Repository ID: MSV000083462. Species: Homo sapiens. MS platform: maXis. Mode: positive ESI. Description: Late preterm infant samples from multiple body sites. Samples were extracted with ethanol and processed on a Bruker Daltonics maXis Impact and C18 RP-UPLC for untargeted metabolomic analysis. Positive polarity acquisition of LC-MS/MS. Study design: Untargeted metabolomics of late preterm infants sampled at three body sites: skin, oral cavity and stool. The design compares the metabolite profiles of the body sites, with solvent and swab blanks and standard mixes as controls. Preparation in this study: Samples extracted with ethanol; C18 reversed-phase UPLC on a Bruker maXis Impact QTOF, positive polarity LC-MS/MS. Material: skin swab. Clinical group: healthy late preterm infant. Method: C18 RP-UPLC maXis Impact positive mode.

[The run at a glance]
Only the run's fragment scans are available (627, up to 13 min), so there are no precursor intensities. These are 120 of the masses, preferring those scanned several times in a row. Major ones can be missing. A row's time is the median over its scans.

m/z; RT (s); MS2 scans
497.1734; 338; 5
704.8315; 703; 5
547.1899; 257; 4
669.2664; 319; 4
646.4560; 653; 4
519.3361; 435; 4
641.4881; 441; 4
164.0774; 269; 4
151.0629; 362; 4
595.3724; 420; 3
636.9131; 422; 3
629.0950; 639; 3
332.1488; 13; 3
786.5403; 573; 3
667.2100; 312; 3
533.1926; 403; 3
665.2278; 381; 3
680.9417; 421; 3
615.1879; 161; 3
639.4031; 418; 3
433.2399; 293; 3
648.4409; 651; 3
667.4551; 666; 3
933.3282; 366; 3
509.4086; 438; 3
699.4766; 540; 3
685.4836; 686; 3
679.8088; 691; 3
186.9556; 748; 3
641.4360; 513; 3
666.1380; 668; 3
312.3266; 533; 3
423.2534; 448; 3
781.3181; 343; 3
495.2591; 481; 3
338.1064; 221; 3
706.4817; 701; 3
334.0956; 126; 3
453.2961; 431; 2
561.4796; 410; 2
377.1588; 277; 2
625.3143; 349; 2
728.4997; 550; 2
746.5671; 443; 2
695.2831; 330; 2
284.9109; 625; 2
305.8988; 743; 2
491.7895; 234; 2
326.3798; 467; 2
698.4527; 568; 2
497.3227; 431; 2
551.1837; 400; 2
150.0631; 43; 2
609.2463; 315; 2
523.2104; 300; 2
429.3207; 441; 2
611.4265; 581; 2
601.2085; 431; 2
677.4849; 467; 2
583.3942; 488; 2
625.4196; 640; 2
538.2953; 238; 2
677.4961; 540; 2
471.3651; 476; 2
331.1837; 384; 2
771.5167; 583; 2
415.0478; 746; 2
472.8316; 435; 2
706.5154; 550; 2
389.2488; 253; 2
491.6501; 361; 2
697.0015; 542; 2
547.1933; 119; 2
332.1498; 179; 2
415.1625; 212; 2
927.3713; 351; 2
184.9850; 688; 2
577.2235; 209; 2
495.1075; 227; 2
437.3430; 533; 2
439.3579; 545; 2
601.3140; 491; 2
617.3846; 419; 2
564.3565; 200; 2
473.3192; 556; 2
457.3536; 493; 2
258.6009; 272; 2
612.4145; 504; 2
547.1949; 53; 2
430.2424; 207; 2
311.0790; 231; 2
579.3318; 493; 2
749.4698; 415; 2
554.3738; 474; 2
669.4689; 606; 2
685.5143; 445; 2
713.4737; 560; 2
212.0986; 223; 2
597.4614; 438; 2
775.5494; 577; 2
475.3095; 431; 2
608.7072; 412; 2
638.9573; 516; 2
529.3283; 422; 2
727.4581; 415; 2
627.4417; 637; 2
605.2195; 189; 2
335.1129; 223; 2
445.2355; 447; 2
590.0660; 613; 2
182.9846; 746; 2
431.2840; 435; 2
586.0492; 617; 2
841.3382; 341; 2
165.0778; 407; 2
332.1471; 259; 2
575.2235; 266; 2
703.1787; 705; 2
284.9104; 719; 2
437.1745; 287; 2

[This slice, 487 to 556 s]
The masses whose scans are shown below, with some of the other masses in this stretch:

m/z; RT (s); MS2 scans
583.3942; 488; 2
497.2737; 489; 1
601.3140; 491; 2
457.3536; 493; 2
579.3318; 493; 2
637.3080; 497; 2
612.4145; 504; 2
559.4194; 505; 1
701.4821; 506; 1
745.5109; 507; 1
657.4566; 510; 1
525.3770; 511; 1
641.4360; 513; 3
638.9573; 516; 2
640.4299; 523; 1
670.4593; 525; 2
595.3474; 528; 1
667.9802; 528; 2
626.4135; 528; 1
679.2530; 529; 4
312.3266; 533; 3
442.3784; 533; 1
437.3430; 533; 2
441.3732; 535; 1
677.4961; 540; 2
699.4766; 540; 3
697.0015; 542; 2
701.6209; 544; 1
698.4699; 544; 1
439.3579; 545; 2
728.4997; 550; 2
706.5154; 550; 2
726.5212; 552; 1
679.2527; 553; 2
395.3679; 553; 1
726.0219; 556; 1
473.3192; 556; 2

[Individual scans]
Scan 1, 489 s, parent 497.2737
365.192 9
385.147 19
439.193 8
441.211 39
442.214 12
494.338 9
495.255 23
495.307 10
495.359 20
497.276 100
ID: Best ion formula, uncertain: C28H43NaO4P+. This ion alone may not settle the call. Some main peaks are unassigned, so the spectrum may be mixed.

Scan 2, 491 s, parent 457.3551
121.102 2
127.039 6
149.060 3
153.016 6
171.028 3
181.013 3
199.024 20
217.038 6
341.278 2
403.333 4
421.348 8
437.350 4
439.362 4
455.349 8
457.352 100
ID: Mass differences fit HF to 437.350. By mass alone: 121.102 C9H13+.

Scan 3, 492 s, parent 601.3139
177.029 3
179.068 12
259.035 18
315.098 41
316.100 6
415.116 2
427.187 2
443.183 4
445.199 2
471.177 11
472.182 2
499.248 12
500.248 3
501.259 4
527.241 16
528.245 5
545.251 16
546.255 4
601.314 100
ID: C28H51NaO10P+; most likely C28H51O10P as [M+Na]+. No structure assigned. A better scan would help confirm this. (p = 0.78).
Peak assignments: m/z 177.029 C4H11NaO4P+; m/z 179.068 C8H12NaO3+; m/z 415.116 C16H25NaO9P+; m/z 427.187 C19H33NaO7P+; m/z 443.183 C19H33NaO8P+; m/z 471.177 C20H33NaO9P+; m/z 527.241 C24H41NaO9P+; m/z 545.251 C24H43NaO10P+; m/z 601.314 C28H51NaO10P+ (precursor)

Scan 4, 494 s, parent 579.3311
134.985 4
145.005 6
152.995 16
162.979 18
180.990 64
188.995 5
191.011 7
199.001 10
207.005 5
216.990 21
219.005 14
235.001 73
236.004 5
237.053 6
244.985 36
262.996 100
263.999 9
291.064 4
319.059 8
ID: Elutes with scan 3, and together they fit one molecule, C28H51O10P, as [M+Na]+ there and [M+H]+ here. So this ion is probably C28H52O10P+.
Ranked candidates for C28H51O10P [M+H]+: 0.13 CCCCOC(=O)CC(C(=O)OCCCC)P(=O)(OCCCC)C(CC(=O)OCCCC)C(=O)OCCCC (in silico); 0.87 something else
Peak assignments: m/z 134.985 C3H4O4P+; m/z 145.005 C5H6O3P+; m/z 152.995 C3H6O5P+; m/z 162.979 C4H4O5P+; m/z 180.990 C4H6O6P+; m/z 188.995 C6H6O5P+; m/z 207.005 C6H8O6P+; m/z 216.990 C7H6O6P+; m/z 219.005 C7H8O6P+; m/z 244.985 C8H6O7P+

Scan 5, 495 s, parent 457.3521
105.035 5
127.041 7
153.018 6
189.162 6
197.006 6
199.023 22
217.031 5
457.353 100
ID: Best ion formula, uncertain: C24H50NaO6+. This ion alone may not settle the call.

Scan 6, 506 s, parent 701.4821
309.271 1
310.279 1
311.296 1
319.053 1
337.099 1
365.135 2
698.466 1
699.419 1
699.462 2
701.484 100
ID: Best ion formula, uncertain: C36H70NaO11+. A better scan would help confirm this.

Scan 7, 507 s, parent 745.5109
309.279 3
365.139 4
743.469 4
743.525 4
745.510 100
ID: Ion formula C38H74NaO12+; adduct and structure open. This ion alone may not settle the call.

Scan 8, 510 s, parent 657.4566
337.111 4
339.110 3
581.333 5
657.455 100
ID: Ion formula C34H66NaO10+; adduct and structure open. A better scan would help confirm this.

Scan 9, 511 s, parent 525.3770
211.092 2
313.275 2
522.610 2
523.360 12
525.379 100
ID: Best ion formula, uncertain: C28H54NaO7+. A better scan would help confirm this.

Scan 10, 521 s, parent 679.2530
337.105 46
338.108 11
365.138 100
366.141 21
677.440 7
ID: Ranked ion formulas (unconfirmed): C40H39O10+, score 0.12.

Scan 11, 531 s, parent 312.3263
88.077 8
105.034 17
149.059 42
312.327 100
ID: Ion formula C20H42NO+; adduct and structure open. A better scan would help confirm this.

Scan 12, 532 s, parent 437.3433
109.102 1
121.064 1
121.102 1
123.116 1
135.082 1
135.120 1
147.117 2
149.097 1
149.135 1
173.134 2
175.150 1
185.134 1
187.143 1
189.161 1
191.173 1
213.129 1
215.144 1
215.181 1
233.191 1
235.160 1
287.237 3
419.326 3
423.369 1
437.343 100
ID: Best ion formula, uncertain: C30H45O2+. (p = 0.84).
Peak assignments: m/z 109.102 C8H13+; m/z 121.064 C8H9O+; m/z 121.102 C9H13+; m/z 123.116 C9H15+; m/z 135.082 C9H11O+; m/z 147.117 C11H15+; m/z 149.097 C10H13O+; m/z 149.135 C11H17+; m/z 173.134 C13H17+; m/z 175.150 C13H19+; m/z 185.134 C14H17+; m/z 213.129 C15H17O+; m/z 215.144 C15H19O+; m/z 215.181 C16H23+; m/z 233.191 C16H25O+; m/z 287.237 C20H31O+; m/z 437.343 C30H45O2+ (precursor)

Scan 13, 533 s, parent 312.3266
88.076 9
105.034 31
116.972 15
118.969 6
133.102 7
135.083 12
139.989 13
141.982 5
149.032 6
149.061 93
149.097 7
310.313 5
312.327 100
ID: Ion formula C20H42NO+; adduct and structure open. A better scan would help confirm this. Some main peaks are unassigned, so the spectrum may be mixed.

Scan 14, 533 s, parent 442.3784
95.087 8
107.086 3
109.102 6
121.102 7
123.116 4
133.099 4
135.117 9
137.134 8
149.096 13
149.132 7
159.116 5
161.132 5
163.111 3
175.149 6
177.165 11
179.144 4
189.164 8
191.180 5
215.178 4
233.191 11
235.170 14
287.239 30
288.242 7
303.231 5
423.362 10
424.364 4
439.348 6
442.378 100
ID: Best ion formula, uncertain: C30H49O2+. The selected precursor is its M+1 isotope peak. (p = 0.79)

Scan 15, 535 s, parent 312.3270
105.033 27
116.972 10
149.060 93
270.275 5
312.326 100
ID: Ion formula C20H42NO+; adduct and structure open. A better scan would help confirm this.

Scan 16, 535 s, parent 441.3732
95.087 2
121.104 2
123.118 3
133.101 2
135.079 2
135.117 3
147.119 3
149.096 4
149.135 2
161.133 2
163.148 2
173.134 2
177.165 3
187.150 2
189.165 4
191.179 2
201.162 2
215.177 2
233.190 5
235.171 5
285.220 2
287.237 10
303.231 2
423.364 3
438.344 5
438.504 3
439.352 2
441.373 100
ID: C30H49O2+; most likely C30H48O2 as [M+H]+. No structure assigned. A better scan would help confirm this. (p = 0.71).
Ranked candidates for C30H48O2 [M+H]+: 0.12 11-oxo-alpha-amyrin, CC1CCC2(C)CCC3(C)C(=CC(=O)C4C5(C)CCC(O)C(C)(C)C5CCC43C)C2C1C; 0.10 11-oxo-beta-amyrin, CC1(C)CCC2(C)CCC3(C)C(=CC(=O)C4C5(C)CCC(O)C(C)(C)C5CCC43C)C2C1; 0.78 something else
Peak assignments: m/z 95.087 C7H11+; m/z 123.118 C9H15+; m/z 133.101 C10H13+; m/z 135.079 C9H11O+; m/z 135.117 C10H15+; m/z 147.119 C11H15+; m/z 149.096 C10H13O+; m/z 161.133 C12H17+; m/z 163.148 C12H19+; m/z 173.134 C13H17+; m/z 177.165 C13H21+; m/z 187.150 C14H19+; m/z 189.165 C14H21+; m/z 191.179 C14H23+; m/z 201.162 C15H21+; m/z 233.190 C16H25O+; m/z 235.171 C15H23O2+; m/z 285.220 C20H29O+; m/z 287.237 C20H31O+; m/z 303.231 C20H31O2+; m/z 423.364 C30H47O+; m/z 441.373 C30H49O2+ (precursor)

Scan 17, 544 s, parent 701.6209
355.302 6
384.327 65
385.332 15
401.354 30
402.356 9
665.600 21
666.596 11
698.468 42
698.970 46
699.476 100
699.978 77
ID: Best ion formula, uncertain: C44H81N2O4+. Some main peaks are unassigned, so the spectrum may be mixed.

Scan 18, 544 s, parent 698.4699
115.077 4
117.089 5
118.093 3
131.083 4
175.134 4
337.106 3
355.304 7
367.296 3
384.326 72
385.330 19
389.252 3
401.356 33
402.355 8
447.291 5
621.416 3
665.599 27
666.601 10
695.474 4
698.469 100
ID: Best ion formula, uncertain: C38H69NO8P+. A better scan would help confirm this. (p = 0.66).
Peak assignments: m/z 115.077 C6H11O2+; m/z 175.134 C9H19O3+; m/z 355.304 C25H39O+; m/z 367.296 C19H44O4P+; m/z 384.326 C26H42NO+; m/z 402.355 C23H48NO4+; m/z 447.291 C23H44O6P+; m/z 698.469 C38H69NO8P+ (precursor)

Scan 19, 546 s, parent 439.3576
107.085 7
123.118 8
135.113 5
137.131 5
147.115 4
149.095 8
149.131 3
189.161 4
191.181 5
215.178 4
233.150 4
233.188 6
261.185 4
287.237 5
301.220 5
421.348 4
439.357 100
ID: C30H47O2+; most likely C30H46O2 as [M+H]+. No structure assigned. (p = 0.90). Class: Prenol lipids.
Ranked candidates for C30H46O2 [M+H]+: 0.23 Olean-12-ene-3,11-dione, CC1(C)CCC2(C)CCC3(C)C(=CC(=O)C4C5(C)CCC(=O)C(C)(C)C5CCC43C)C2C1; 0.11 CC1CCC2(C)CCC3(C)C(=CC(=O)C4C5(C)CCC(=O)C(C)(C)C5CCC43C)C2C1C; 0.06 CC1(CO)CCC2(C)CCC3(C)C(=CC(=O)C4C5(C)CC=CC(C)(C)C5CCC43C)C2C1; 0.60 something else
Peak assignments: m/z 107.085 C8H11+; m/z 123.118 C9H15+; m/z 137.131 C10H17+; m/z 149.095 C10H13O+; m/z 149.131 C11H17+; m/z 191.181 C14H23+; m/z 215.178 C16H23+; m/z 233.188 C16H25O+; m/z 261.185 C17H25O2+; m/z 287.237 C20H31O+; m/z 301.220 C20H29O2+; m/z 421.348 C30H45O+; m/z 439.357 C30H47O2+ (precursor)

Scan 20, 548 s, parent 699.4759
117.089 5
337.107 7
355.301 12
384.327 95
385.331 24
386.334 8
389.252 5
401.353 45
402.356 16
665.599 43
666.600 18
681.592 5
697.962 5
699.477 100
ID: A weak lead: PC 30:4, C38H68NO8P, [M+H]+. The selected precursor is its M+1 isotope peak. (p = 0.59)

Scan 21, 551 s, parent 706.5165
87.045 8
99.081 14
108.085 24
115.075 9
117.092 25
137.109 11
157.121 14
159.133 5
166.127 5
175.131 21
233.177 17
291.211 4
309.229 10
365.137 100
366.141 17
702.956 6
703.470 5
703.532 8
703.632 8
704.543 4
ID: Best ion formula, uncertain: C41H73NO6P+. This ion alone may not settle the call.

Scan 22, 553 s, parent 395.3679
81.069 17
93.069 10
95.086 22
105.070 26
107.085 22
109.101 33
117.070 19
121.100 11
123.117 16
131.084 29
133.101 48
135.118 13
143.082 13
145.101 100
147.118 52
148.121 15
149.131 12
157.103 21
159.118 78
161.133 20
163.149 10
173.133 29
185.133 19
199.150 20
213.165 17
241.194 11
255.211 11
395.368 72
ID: C29H47+; most likely C29H50O2 as [M+H-2H2O]+. No structure assigned. (p = 0.89). Class: Steroids and steroid derivatives.
Peak assignments: m/z 81.069 C6H9+; m/z 93.069 C7H9+; m/z 95.086 C7H11+; m/z 105.070 C8H9+; m/z 107.085 C8H11+; m/z 109.101 C8H13+; m/z 117.070 C9H9+; m/z 121.100 C9H13+; m/z 123.117 C9H15+; m/z 131.084 C10H11+; m/z 133.101 C10H13+; m/z 135.118 C10H15+; m/z 145.101 C11H13+; m/z 147.118 C11H15+; m/z 149.131 C11H17+; m/z 157.103 C12H13+; m/z 159.118 C12H15+; m/z 161.133 C12H17+; m/z 163.149 C12H19+; m/z 173.133 C13H17+; m/z 185.133 C14H17+; m/z 199.150 C15H19+; m/z 213.165 C16H21+; m/z 241.194 C18H25+; m/z 255.211 C19H27+; m/z 395.368 C29H47+ (precursor)

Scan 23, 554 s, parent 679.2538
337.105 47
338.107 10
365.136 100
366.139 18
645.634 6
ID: Ranked ion formulas (unconfirmed): C40H39O10+, score 0.17.

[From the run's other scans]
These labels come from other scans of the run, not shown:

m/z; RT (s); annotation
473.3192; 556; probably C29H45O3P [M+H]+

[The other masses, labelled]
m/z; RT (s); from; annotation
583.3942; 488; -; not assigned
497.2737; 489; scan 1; tentatively C28H43NaO4P+ (the spectrum may be mixed)
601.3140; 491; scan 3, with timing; probably [M+Na]+ of the molecule that gives 579.3318 (C28H51O10P)
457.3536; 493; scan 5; tentatively C24H50NaO6+
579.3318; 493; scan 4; probably C28H51O10P [M+H]+
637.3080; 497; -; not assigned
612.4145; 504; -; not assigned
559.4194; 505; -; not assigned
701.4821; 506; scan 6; tentatively C36H70NaO11+
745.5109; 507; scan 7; probably C38H74NaO12+
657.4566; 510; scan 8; probably C34H66NaO10+
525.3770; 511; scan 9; tentatively C28H54NaO7+
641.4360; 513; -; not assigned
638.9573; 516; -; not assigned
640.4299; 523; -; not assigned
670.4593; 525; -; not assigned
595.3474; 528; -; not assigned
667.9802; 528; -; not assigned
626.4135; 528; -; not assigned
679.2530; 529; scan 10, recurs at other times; not assigned (perhaps background, or a peak's tail)
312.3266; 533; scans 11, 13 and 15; probably C20H42NO+
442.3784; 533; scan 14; perhaps an isotope peak of C30H49O2+
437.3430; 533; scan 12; tentatively C30H45O2+
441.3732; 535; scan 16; probably C30H48O2 [M+H]+
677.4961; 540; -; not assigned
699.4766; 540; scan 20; perhaps an isotope peak of C38H69NO8P+
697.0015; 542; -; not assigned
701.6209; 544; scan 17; tentatively C44H81N2O4+ (the spectrum may be mixed)
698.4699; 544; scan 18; tentatively C38H69NO8P+
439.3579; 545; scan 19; probably C30H46O2 [M+H]+
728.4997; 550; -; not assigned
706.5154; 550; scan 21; tentatively C41H73NO6P+
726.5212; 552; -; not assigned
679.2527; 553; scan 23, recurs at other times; not assigned (perhaps background, or a peak's tail)
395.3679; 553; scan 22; probably C29H50O2 [M+H-2H2O]+
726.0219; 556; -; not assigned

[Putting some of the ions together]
- At 493 s, 2 masses probably come from one molecule, C28H51O10P: 579.3318 [M+H]+ and 601.3140 [M+Na]+.